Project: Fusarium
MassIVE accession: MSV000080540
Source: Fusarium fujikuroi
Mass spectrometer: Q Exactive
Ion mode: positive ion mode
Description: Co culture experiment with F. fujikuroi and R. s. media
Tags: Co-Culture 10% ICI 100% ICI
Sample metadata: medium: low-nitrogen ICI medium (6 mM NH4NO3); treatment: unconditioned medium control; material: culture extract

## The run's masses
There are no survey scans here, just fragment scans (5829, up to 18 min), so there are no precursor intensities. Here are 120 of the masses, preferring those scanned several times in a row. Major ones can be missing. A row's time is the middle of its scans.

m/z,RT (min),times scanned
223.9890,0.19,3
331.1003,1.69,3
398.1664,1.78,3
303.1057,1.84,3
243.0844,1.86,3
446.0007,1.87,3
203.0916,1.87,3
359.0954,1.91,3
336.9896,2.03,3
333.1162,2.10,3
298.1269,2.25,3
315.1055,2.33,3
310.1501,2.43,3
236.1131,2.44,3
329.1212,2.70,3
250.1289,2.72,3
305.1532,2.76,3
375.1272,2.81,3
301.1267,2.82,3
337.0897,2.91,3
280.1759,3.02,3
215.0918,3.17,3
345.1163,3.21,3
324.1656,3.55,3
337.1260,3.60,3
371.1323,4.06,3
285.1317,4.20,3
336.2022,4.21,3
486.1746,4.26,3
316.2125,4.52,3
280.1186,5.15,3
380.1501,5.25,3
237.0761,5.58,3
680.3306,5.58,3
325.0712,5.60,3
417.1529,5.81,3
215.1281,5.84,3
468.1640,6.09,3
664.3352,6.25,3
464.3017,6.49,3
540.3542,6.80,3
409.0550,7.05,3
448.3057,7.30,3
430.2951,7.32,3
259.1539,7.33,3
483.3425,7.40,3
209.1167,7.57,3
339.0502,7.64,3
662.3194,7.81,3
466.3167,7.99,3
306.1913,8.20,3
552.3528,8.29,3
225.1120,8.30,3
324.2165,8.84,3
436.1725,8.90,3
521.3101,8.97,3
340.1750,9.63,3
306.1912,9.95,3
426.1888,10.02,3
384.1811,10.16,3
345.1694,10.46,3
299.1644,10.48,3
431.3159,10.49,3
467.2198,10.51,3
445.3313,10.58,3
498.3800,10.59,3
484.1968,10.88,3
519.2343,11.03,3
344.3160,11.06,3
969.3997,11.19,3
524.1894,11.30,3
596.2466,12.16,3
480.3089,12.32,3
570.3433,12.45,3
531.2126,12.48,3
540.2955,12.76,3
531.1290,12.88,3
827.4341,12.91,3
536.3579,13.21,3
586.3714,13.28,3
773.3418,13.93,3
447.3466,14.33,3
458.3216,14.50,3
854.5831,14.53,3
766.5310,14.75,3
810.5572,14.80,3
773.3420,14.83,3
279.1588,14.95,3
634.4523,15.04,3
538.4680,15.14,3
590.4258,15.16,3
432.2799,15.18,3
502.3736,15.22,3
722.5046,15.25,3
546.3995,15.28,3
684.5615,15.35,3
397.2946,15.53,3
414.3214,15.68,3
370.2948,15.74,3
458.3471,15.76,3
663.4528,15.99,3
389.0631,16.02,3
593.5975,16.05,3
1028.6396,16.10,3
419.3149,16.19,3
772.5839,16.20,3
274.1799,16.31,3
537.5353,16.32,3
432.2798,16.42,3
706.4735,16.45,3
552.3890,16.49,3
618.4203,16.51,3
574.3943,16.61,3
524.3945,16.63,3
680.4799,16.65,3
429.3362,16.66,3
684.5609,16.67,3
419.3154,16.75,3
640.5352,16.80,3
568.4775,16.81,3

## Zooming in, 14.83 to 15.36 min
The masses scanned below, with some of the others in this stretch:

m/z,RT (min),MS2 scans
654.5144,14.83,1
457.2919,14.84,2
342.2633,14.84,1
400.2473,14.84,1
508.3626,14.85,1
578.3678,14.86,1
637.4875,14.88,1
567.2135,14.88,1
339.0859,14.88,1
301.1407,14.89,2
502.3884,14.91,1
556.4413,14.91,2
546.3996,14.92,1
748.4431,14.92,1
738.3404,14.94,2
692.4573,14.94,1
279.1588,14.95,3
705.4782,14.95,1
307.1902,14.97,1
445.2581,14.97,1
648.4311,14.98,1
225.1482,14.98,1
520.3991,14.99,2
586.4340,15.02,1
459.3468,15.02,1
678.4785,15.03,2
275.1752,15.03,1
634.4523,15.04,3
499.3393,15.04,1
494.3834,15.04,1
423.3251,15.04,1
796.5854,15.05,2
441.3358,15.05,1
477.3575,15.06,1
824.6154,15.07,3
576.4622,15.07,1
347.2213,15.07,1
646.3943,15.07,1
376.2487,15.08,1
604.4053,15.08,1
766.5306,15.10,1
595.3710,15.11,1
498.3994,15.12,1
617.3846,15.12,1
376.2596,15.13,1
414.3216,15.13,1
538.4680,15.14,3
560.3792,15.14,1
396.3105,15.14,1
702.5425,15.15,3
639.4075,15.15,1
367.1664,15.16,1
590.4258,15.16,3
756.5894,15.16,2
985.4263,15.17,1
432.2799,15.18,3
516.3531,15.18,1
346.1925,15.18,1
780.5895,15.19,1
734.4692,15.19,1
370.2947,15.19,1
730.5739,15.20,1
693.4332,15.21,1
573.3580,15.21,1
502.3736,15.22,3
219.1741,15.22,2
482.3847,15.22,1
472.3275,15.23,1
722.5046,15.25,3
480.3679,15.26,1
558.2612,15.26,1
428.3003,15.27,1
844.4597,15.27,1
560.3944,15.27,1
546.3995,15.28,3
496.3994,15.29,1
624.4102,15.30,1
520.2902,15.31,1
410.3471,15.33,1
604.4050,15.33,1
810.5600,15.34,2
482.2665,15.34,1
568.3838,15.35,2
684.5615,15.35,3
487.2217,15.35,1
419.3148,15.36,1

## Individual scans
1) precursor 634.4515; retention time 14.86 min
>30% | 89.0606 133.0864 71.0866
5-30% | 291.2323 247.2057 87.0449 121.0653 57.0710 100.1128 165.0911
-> [M+NH4]+ of C33H60O10: Nonoxynol-9, CCCCCCCCCc1ccc(OCCOCCOCCOCCOCCOCCOCCOCCOCCO)cc1, or an isomer much like it.
Possible structures for C33H60O10 [M+NH4]+ (probability):
- Nonoxynol-9, CCCCCCCCCc1ccc(OCCOCCOCCOCCOCCOCCOCCOCCOCCO)cc1, p=46%
- CCC(C)CC(C)(CC)c1ccc(OCCOCCOCCOCCOCCOCCOCCOCCOCCO)cc1, p=7%
- CCC(C)CCC(CC)c1ccc(OCCOCCOCCOCCOCCOCCOCCOCCOCCO)cc1, p=5%
- CCCCCCC(C)(C)c1ccc(OCCOCCOCCOCCOCCOCCOCCOCCOCCO)cc1, p=4%
- something else, p=38%
Peak formulas, by exact mass:
- m/z 291.2323 C19H31O2+
- m/z 247.2057 C17H27O+
- m/z 165.0911 C10H13O2+
- m/z 133.0864 C6H13O3+
- m/z 121.0653 C8H9O+
- m/z 89.0606 C4H9O2+
- m/z 87.0449 C4H7O2+
- m/z 71.0866 C5H11+
- m/z 57.0710 C4H9+

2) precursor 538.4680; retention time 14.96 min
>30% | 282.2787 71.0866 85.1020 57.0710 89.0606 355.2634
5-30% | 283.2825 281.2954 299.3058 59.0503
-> Ion formula C29H64NO7+; adduct and structure open.
Peak formulas, by exact mass:
- m/z 282.2787 C18H36NO+
- m/z 85.1020 C6H13+
- m/z 71.0866 C5H11+
- m/z 59.0503 C3H7O+
- m/z 57.0710 C4H9+

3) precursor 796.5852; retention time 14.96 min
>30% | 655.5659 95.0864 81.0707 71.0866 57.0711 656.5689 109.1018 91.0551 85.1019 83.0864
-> phosphatidylethanolamine; PE 40:4; C45H82NO8P; [M+H]+. Sum composition; the individual chains are not resolved.
Peak formulas, by exact mass:
- m/z 655.5659 C43H75O4+
- m/z 109.1018 C8H13+
- m/z 95.0864 C7H11+
- m/z 91.0551 C7H7+
- m/z 85.1019 C6H13+
- m/z 83.0864 C6H11+
- m/z 81.0707 C6H9+
- m/z 71.0866 C5H11+

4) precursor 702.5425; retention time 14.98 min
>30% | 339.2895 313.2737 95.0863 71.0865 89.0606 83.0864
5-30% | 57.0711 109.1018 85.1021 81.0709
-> Ion formula C39H77NO7P+; adduct and structure open. Likely class: Glycerophospholipids.
Peak formulas, by exact mass:
- m/z 339.2895 C21H39O3+
- m/z 313.2737 C19H37O3+
- m/z 109.1018 C8H13+
- m/z 95.0863 C7H11+
- m/z 85.1021 C6H13+
- m/z 83.0864 C6H11+
- m/z 81.0709 C6H9+
- m/z 71.0865 C5H11+

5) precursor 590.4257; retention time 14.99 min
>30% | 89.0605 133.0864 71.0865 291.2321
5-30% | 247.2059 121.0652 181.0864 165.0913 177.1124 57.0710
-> Ion formula C31H60NO9+; adduct and structure open. Likely class: Phenol ethers.
Peak formulas, by exact mass:
- m/z 291.2321 C19H31O2+
- m/z 247.2059 C17H27O+
- m/z 181.0864 C10H13O3+
- m/z 165.0913 C10H13O2+
- m/z 121.0652 C8H9O+
- m/z 71.0865 C5H11+
- m/z 57.0710 C4H9+

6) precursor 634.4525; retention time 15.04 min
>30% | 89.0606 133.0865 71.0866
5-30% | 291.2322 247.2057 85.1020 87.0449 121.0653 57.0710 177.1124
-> Level 2: Nonoxynol-9 | C33H60O10 | [M+NH4]+ | CCCCCCCCCc1ccc(OCCOCCOCCOCCOCCOCCOCCOCCOCCO)cc1.
Peak formulas, by exact mass:
- m/z 291.2322 C19H31O2+
- m/z 247.2057 C17H27O+
- m/z 177.1124 C8H17O4+
- m/z 133.0865 C6H13O3+
- m/z 121.0653 C8H9O+
- m/z 89.0606 C4H9O2+
- m/z 87.0449 C4H7O2+
- m/z 85.1020 C6H13+
- m/z 71.0866 C5H11+
- m/z 57.0710 C4H9+

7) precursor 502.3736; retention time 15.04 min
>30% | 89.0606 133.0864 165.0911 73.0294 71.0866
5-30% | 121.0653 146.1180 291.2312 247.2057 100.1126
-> Ion formula C27H52NO7+; adduct and structure open. Likely class: Phenol ethers.
Peak formulas, by exact mass:
- m/z 247.2057 C17H27O+
- m/z 165.0911 C10H13O2+
- m/z 121.0653 C8H9O+
- m/z 73.0294 C3H5O2+
- m/z 71.0866 C5H11+

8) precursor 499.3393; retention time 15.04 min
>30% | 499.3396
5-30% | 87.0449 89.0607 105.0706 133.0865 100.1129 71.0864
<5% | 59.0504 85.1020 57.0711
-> Likely formula C29H48O5 ([M+Na]+, ion C29H48NaO5+). Likely class: Steroids and steroid derivatives. This ion alone may not settle the call.
Peak formulas, by exact mass:
- m/z 499.3396 C29H48NaO5+ (precursor)
- m/z 105.0706 C8H9+
- m/z 87.0449 C4H7O2+
- m/z 85.1020 C6H13+
- m/z 71.0864 C5H11+

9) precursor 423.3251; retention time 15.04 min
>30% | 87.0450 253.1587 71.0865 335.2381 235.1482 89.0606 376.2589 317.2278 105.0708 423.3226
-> Ion formula C29H43O2+; adduct and structure open. This ion alone may not settle the call.
Peak formulas, by exact mass:
- m/z 423.3226 C29H43O2+ (precursor)
- m/z 335.2381 C24H31O+
- m/z 253.1587 C18H21O+
- m/z 235.1482 C18H19+
- m/z 105.0708 C8H9+
- m/z 87.0450 C4H7O2+
- m/z 71.0865 C5H11+

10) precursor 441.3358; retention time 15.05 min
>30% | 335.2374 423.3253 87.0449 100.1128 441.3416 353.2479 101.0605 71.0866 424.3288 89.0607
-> Mass differences fit H2O to 423.3253. Small ions: 101.0605 C5H9O2+, 100.1128 C6H14N+, 89.0607 C4H9O2+, 87.0449 C4H7O2+. No confident formula. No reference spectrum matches.

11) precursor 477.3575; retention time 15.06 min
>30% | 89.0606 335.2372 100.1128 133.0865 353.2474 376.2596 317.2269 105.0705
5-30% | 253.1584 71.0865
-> Elutes with scan 8, and together they fit one molecule, C29H48O5, as [M+Na]+ there and [M+H]+ here. So this ion is probably C29H49O5+.
Possible structures for C29H48O5 [M+H]+ (probability):
- CC(C)C(C)OC(=O)CCC(C)C1CCC2C3C(=O)CC4CC(O)CCC4(C)C3CC(O)C12C, p=11%
- CCCCCOC(=O)CCC(C)C1CCC2C3C(=O)CC4CC(O)CCC4(C)C3CC(O)C12C (in silico), p=3%
- something else, p=86%
Peak formulas, by exact mass:
- m/z 253.1584 C18H21O+
- m/z 105.0705 C8H9+
- m/z 71.0865 C5H11+

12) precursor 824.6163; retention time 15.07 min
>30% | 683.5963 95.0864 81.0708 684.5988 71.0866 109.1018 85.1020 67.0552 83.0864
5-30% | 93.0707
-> Ion formula C47H87NO8P+; adduct and structure open. Likely class: Glycerophospholipids.
Peak formulas, by exact mass:
- m/z 683.5963 C45H79O4+
- m/z 109.1018 C8H13+
- m/z 95.0864 C7H11+
- m/z 93.0707 C7H9+
- m/z 85.1020 C6H13+
- m/z 83.0864 C6H11+
- m/z 81.0708 C6H9+
- m/z 71.0866 C5H11+
- m/z 67.0552 C5H7+

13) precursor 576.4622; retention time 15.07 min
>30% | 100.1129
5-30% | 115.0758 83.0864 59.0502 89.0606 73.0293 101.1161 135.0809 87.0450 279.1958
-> Tentative composition C35H62NO5+.
Peak formulas, by exact mass:
- m/z 279.1958 C17H27O3+
- m/z 135.0809 C9H11O+
- m/z 115.0758 C6H11O2+
- m/z 100.1129 C6H14N+
- m/z 87.0450 C4H7O2+
- m/z 83.0864 C6H11+
- m/z 73.0293 C3H5O2+
- m/z 59.0502 C3H7O+

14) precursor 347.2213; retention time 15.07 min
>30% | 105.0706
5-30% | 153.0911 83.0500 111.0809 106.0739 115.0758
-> Likely formula C21H30O4 ([M+H]+, ion C21H31O4+).
Peak formulas, by exact mass:
- m/z 153.0911 C9H13O2+
- m/z 115.0758 C6H11O2+
- m/z 111.0809 C7H11O+
- m/z 105.0706 C8H9+
- m/z 83.0500 C5H7O+

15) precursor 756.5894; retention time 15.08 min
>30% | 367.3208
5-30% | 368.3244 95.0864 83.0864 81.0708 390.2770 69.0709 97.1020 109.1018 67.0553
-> Likely formula C43H82NO7P ([M+H]+, ion C43H83NO7P+). Likely class: Glycerophospholipids.
Peak formulas, by exact mass:
- m/z 390.2770 C20H41NO4P+
- m/z 367.3208 C23H43O3+
- m/z 109.1018 C8H13+
- m/z 97.1020 C7H13+
- m/z 95.0864 C7H11+
- m/z 83.0864 C6H11+
- m/z 81.0708 C6H9+
- m/z 69.0709 C5H9+
- m/z 67.0553 C5H7+

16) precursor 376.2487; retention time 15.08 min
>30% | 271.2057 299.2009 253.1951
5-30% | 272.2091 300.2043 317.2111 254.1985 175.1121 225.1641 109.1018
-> Likely formula C22H30O4 ([M+NH4]+, ion C22H34NO4+). Likely class: Prenol lipids.
Peak formulas, by exact mass:
- m/z 317.2111 C20H29O3+
- m/z 299.2009 C20H27O2+
- m/z 271.2057 C19H27O+
- m/z 253.1951 C19H25+
- m/z 225.1641 C17H21+
- m/z 175.1121 C12H15O+
- m/z 109.1018 C8H13+

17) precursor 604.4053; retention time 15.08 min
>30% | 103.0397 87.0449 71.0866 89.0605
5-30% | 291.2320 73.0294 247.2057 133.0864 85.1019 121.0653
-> Likely formula C31H54O10 ([M+NH4]+, ion C31H58NO10+). Likely class: Phenol ethers.
Possible structures for C31H54O10 [M+NH4]+ (probability):
- CCCCCCCCCc1ccc(OCCOCCOCCOCCOCCOCCOCCOCC(=O)O)cc1, p=44%
- something else, p=56%
Peak formulas, by exact mass:
- m/z 291.2320 C19H31O2+
- m/z 247.2057 C17H27O+
- m/z 133.0864 C6H13O3+
- m/z 121.0653 C8H9O+
- m/z 103.0397 C4H7O3+
- m/z 89.0605 C4H9O2+
- m/z 87.0449 C4H7O2+
- m/z 85.1019 C6H13+
- m/z 73.0294 C3H5O2+
- m/z 71.0866 C5H11+

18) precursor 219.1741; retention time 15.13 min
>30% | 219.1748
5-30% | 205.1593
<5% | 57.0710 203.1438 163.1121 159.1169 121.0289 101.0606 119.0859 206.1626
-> Ion formula C15H23O+; adduct and structure open. Possibly formed in the source.
Peak formulas, by exact mass:
- m/z 219.1748 C15H23O+ (precursor)
- m/z 205.1593 C14H21O+
- m/z 203.1438 C14H19O+
- m/z 163.1121 C11H15O+
- m/z 159.1169 C12H15+
- m/z 119.0859 C9H11+
- m/z 57.0710 C4H9+

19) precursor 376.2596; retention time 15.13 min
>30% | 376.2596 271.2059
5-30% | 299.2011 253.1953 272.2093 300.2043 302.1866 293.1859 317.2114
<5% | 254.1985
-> Formula only (level 4): ion C21H34N3O3+; adduct uncertain.
Peak formulas, by exact mass:
- m/z 376.2596 C21H34N3O3+ (precursor)
- m/z 317.2114 C20H29O3+
- m/z 302.1866 C17H24N3O2+
- m/z 299.2011 C20H27O2+
- m/z 293.1859 C16H25N2O3+
- m/z 271.2059 C19H27O+
- m/z 253.1953 C19H25+

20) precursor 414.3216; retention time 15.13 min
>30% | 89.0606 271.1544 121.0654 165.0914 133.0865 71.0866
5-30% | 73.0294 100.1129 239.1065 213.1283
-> Ion formula C23H44NO5+; adduct and structure open.
Peak formulas, by exact mass:
- m/z 271.1544 C14H23O5+
- m/z 213.1283 C15H17O+
- m/z 165.0914 C10H13O2+
- m/z 121.0654 C8H9O+
- m/z 73.0294 C3H5O2+
- m/z 71.0866 C5H11+

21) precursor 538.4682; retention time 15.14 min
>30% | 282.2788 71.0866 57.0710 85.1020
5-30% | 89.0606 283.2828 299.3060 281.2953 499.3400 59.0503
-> Ion formula C29H64NO7+; adduct and structure open.
Peak formulas, by exact mass:
- m/z 282.2788 C18H36NO+
- m/z 85.1020 C6H13+
- m/z 71.0866 C5H11+
- m/z 59.0503 C3H7O+
- m/z 57.0710 C4H9+

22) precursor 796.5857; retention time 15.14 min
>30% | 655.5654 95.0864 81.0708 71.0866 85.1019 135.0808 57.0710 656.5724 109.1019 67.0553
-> [M+H]+ of PE 40:4, C45H82NO8P (rule-based lipid annotation).
Peak formulas, by exact mass:
- m/z 655.5654 C43H75O4+
- m/z 135.0808 C9H11O+
- m/z 109.1019 C8H13+
- m/z 95.0864 C7H11+
- m/z 85.1019 C6H13+
- m/z 81.0708 C6H9+
- m/z 71.0866 C5H11+
- m/z 67.0553 C5H7+
- m/z 57.0710 C4H9+

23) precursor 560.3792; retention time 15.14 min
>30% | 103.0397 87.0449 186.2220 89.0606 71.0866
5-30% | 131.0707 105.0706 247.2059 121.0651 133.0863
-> Ion formula C29H54NO9+; adduct and structure open.
Peak formulas, by exact mass:
- m/z 247.2059 C17H27O+
- m/z 186.2220 C12H28N+
- m/z 133.0863 C6H13O3+
- m/z 131.0707 C6H11O3+
- m/z 121.0651 C8H9O+
- m/z 105.0706 C8H9+
- m/z 103.0397 C4H7O3+
- m/z 89.0606 C4H9O2+
- m/z 87.0449 C4H7O2+
- m/z 71.0866 C5H11+

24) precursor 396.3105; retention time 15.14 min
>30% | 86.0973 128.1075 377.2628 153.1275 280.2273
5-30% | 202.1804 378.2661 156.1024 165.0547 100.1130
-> Tentative composition C23H42NO4+. Likely class: Carboxylic acids and derivatives.
Peak formulas, by exact mass:
- m/z 280.2273 C17H30NO2+
- m/z 202.1804 C11H24NO2+
- m/z 165.0547 C9H9O3+
- m/z 156.1024 C8H14NO2+
- m/z 153.1275 C10H17O+
- m/z 128.1075 C7H14NO+
- m/z 100.1130 C6H14N+
- m/z 86.0973 C5H12N+

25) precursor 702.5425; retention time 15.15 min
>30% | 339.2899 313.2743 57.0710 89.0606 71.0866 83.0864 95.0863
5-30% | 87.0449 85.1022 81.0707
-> Ion formula C39H77NO7P+; adduct and structure open. Likely class: Glycerophospholipids.
Peak formulas, by exact mass:
- m/z 339.2899 C21H39O3+
- m/z 313.2743 C19H37O3+
- m/z 95.0863 C7H11+
- m/z 87.0449 C4H7O2+
- m/z 85.1022 C6H13+
- m/z 83.0864 C6H11+
- m/z 81.0707 C6H9+
- m/z 71.0866 C5H11+
- m/z 57.0710 C4H9+

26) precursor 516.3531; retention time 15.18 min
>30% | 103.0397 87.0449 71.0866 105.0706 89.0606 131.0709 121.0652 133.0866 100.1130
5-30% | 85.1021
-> Ion formula C27H50NO8+; adduct and structure open.
Peak formulas, by exact mass:
- m/z 131.0709 C6H11O3+
- m/z 121.0652 C8H9O+
- m/z 105.0706 C8H9+
- m/z 103.0397 C4H7O3+
- m/z 87.0449 C4H7O2+
- m/z 85.1021 C6H13+
- m/z 71.0866 C5H11+

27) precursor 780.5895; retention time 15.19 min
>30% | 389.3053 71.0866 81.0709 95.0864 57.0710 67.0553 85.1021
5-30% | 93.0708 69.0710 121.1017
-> Ion formula C45H83NO7P+; adduct and structure open. Likely class: Glycerophospholipids.
Peak formulas, by exact mass:
- m/z 389.3053 C25H41O3+
- m/z 121.1017 C9H13+
- m/z 95.0864 C7H11+
- m/z 93.0708 C7H9+
- m/z 85.1021 C6H13+
- m/z 81.0709 C6H9+
- m/z 71.0866 C5H11+
- m/z 69.0710 C5H9+
- m/z 67.0553 C5H7+
- m/z 57.0710 C4H9+

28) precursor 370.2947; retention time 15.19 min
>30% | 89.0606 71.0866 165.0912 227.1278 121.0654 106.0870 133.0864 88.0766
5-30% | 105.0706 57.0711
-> Ion formula C21H40NO4+; adduct and structure open.
Peak formulas, by exact mass:
- m/z 227.1278 C12H19O4+
- m/z 165.0912 C10H13O2+
- m/z 121.0654 C8H9O+
- m/z 105.0706 C8H9+
- m/z 71.0866 C5H11+
- m/z 57.0711 C4H9+

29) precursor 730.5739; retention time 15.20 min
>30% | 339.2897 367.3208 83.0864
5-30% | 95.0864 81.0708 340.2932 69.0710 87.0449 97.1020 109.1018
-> Ion formula C41H81NO7P+; adduct and structure open. Likely class: Glycerophospholipids.
Peak formulas, by exact mass:
- m/z 367.3208 C23H43O3+
- m/z 339.2897 C21H39O3+
- m/z 109.1018 C8H13+
- m/z 97.1020 C7H13+
- m/z 95.0864 C7H11+
- m/z 87.0449 C4H7O2+
- m/z 83.0864 C6H11+
- m/z 81.0708 C6H9+
- m/z 69.0710 C5H9+

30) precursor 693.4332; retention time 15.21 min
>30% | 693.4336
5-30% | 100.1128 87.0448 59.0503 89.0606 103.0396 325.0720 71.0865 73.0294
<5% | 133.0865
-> Small ions: 133.0865 C6H13O3+, 103.0396 C4H7O3+, 100.1128 C6H14N+, 89.0606 C4H9O2+, 87.0448 C4H7O2+, 73.0294 C3H5O2+, 71.0865 C5H11+. No confident formula. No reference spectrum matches.

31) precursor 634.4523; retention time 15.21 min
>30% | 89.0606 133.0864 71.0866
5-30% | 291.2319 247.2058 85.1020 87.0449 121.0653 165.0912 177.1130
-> Level 2: Nonoxynol-9 | C33H60O10 | [M+NH4]+ | CCCCCCCCCc1ccc(OCCOCCOCCOCCOCCOCCOCCOCCOCCO)cc1.
Peak formulas, by exact mass:
- m/z 291.2319 C19H31O2+
- m/z 247.2058 C17H27O+
- m/z 177.1130 C8H17O4+
- m/z 165.0912 C10H13O2+
- m/z 133.0864 C6H13O3+
- m/z 121.0653 C8H9O+
- m/z 89.0606 C4H9O2+
- m/z 87.0449 C4H7O2+
- m/z 85.1020 C6H13+
- m/z 71.0866 C5H11+

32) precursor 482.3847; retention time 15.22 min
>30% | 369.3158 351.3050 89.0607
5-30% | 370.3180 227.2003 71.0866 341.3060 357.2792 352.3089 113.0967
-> Likely formula C28H48O5 ([M+NH4]+, ion C28H52NO5+). Likely class: Steroids and steroid derivatives.
Peak formulas, by exact mass:
- m/z 369.3158 C26H41O+
- m/z 351.3050 C26H39+
- m/z 341.3060 C21H41O3+
- m/z 227.2003 C14H27O2+
- m/z 113.0967 C7H13O+
- m/z 71.0866 C5H11+

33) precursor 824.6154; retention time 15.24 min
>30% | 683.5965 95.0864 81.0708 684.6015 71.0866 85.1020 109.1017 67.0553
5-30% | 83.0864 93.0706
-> PE 42:4, C47H86NO8P, [M+H]+; phosphatidylethanolamine by its class-specific fragments.
Peak formulas, by exact mass:
- m/z 683.5965 C45H79O4+
- m/z 109.1017 C8H13+
- m/z 95.0864 C7H11+
- m/z 93.0706 C7H9+
- m/z 85.1020 C6H13+
- m/z 83.0864 C6H11+
- m/z 81.0708 C6H9+
- m/z 71.0866 C5H11+
- m/z 67.0553 C5H7+

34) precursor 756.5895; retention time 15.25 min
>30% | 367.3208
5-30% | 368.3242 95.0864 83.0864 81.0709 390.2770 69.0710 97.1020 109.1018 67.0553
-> Likely formula C43H82NO7P ([M+H]+, ion C43H83NO7P+). Likely class: Glycerophospholipids.
Peak formulas, by exact mass:
- m/z 390.2770 C20H41NO4P+
- m/z 367.3208 C23H43O3+
- m/z 109.1018 C8H13+
- m/z 97.1020 C7H13+
- m/z 95.0864 C7H11+
- m/z 83.0864 C6H11+
- m/z 81.0709 C6H9+
- m/z 69.0710 C5H9+
- m/z 67.0553 C5H7+

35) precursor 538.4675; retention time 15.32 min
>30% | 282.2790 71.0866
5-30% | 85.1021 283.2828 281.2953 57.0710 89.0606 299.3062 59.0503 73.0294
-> Ion formula C29H64NO7+; adduct and structure open.
Peak formulas, by exact mass:
- m/z 282.2790 C18H36NO+
- m/z 85.1021 C6H13+
- m/z 73.0294 C3H5O2+
- m/z 71.0866 C5H11+
- m/z 59.0503 C3H7O+
- m/z 57.0710 C4H9+

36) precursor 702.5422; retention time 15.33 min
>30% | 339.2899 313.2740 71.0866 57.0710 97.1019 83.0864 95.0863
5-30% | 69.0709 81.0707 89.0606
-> Ion formula C39H77NO7P+; adduct and structure open. Likely class: Glycerophospholipids.
Peak formulas, by exact mass:
- m/z 339.2899 C21H39O3+
- m/z 313.2740 C19H37O3+
- m/z 97.1019 C7H13+
- m/z 95.0863 C7H11+
- m/z 83.0864 C6H11+
- m/z 81.0707 C6H9+
- m/z 71.0866 C5H11+
- m/z 69.0709 C5H9+
- m/z 57.0710 C4H9+

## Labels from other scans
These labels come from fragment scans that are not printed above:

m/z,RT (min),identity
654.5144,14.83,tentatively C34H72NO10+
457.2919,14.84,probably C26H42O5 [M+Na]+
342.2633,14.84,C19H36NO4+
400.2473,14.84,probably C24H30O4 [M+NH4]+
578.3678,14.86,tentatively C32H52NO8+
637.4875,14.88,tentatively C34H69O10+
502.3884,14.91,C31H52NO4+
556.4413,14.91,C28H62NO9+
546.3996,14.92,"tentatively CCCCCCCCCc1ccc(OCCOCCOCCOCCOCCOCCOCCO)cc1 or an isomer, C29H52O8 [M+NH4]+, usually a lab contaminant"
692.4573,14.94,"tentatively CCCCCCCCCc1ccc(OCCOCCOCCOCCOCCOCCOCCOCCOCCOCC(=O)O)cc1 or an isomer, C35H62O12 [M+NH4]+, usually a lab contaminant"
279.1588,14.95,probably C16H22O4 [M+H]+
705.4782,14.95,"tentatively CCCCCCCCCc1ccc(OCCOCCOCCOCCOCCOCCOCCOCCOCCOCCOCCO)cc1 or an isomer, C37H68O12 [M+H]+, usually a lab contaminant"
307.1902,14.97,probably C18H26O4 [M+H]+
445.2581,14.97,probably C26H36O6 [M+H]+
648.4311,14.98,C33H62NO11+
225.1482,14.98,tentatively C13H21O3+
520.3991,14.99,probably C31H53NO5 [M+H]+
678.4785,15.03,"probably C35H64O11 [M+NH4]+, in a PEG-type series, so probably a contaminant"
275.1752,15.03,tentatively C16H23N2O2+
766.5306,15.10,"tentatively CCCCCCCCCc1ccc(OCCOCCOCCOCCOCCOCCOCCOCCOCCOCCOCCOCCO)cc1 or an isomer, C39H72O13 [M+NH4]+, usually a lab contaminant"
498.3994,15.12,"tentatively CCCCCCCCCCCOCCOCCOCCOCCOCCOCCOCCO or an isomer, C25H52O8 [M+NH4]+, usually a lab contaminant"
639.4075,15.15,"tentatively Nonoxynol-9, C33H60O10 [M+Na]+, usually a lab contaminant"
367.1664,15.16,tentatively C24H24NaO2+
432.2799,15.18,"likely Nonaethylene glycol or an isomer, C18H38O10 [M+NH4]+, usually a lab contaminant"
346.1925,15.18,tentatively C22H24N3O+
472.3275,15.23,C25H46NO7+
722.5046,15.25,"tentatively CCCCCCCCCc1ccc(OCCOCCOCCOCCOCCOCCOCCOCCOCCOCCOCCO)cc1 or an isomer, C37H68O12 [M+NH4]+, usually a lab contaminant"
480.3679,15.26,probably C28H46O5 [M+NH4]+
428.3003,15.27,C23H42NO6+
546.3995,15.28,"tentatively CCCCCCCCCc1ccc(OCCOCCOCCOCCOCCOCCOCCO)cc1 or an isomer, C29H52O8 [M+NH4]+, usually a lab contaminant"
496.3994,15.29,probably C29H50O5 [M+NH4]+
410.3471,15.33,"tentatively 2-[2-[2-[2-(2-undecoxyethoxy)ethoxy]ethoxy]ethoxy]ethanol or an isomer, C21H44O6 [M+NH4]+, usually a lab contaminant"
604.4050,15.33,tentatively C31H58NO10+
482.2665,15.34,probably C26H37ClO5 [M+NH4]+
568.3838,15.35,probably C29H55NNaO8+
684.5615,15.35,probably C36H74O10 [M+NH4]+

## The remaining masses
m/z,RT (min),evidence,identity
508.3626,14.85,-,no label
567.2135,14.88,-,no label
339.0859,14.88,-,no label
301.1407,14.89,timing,probably [M+Na]+ of the molecule that gives 279.1588 (C16H22O4)
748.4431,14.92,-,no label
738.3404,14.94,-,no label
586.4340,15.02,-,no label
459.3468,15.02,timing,probably [M+H-H2O]+ of the molecule that gives 477.3575 (C29H48O5)
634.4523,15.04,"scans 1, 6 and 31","Nonoxynol-9 or an isomer, C33H60O10 [M+NH4]+, usually a lab contaminant"
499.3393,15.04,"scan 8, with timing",probably [M+Na]+ of the molecule that gives 477.3575 (C29H48O5)
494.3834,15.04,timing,probably [M+NH4]+ of the molecule that gives 477.3575 (C29H48O5)
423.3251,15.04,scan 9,probably C29H43O2+
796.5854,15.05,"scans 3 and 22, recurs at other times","PE 40:4, C45H82NO8P [M+H]+ (perhaps background, or a peak's tail)"
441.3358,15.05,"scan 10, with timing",probably [M+H-2H2O]+ of the molecule that gives 477.3575 (C29H48O5)
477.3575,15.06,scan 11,probably C29H48O5 [M+H]+
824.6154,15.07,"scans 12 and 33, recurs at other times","PE 42:4, C47H86NO8P [M+H]+ (perhaps background, or a peak's tail)"
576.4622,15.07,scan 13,tentatively C35H62NO5+
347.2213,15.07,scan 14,probably C21H30O4 [M+H]+
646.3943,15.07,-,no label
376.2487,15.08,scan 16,probably C22H30O4 [M+NH4]+
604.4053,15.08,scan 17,probably C31H54O10 [M+NH4]+
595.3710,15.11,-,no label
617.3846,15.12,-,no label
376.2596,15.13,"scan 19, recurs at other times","C21H34N3O3+ (perhaps background, or a peak's tail)"
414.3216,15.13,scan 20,C23H44NO5+
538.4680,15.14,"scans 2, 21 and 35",C29H64NO7+
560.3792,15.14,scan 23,C29H54NO9+
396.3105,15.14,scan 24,tentatively C23H42NO4+
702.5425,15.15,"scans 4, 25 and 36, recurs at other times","C39H77NO7P+ (perhaps background, or a peak's tail)"
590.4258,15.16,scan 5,"C31H60NO9+, in a PEG-type series, so probably a contaminant"
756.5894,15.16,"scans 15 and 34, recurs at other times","probably C43H82NO7P [M+H]+ (perhaps background, or a peak's tail)"
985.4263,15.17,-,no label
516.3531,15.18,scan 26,C27H50NO8+
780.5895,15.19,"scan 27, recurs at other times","C45H83NO7P+ (perhaps background, or a peak's tail)"
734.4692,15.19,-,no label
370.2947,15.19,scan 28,C21H40NO4+
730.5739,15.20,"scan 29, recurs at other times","C41H81NO7P+ (perhaps background, or a peak's tail)"
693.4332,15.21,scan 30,no label
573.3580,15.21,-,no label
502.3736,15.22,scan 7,"C27H52NO7+, in a PEG-type series, so probably a contaminant"
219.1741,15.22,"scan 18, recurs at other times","C15H23O+ (perhaps background, or a peak's tail)"
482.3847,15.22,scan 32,probably C28H48O5 [M+NH4]+
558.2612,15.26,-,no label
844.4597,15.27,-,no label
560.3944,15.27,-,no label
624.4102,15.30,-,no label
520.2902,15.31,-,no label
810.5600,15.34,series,"probably a PEG-type polymer or detergent, in a series with steps of C2H4O"
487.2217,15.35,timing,probably [M+Na]+ of the molecule that gives 482.2665 (C26H37ClO5)
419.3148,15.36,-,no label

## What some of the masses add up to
- At 14.95 min, 2 masses probably come from one molecule, C16H22O4: 279.1588 [M+H]+ and 301.1407 [M+Na]+.
- At 15.06 min, 5 masses probably come from one molecule, C29H48O5: 477.3575 [M+H]+, 499.3393 [M+Na]+, 494.3834 [M+NH4]+, 459.3468 [M+H-H2O]+ and 441.3358 [M+H-2H2O]+.
- At 15.34 min, 2 masses probably come from one molecule, C26H37ClO5: 482.2665 [M+NH4]+ and 487.2217 [M+Na]+.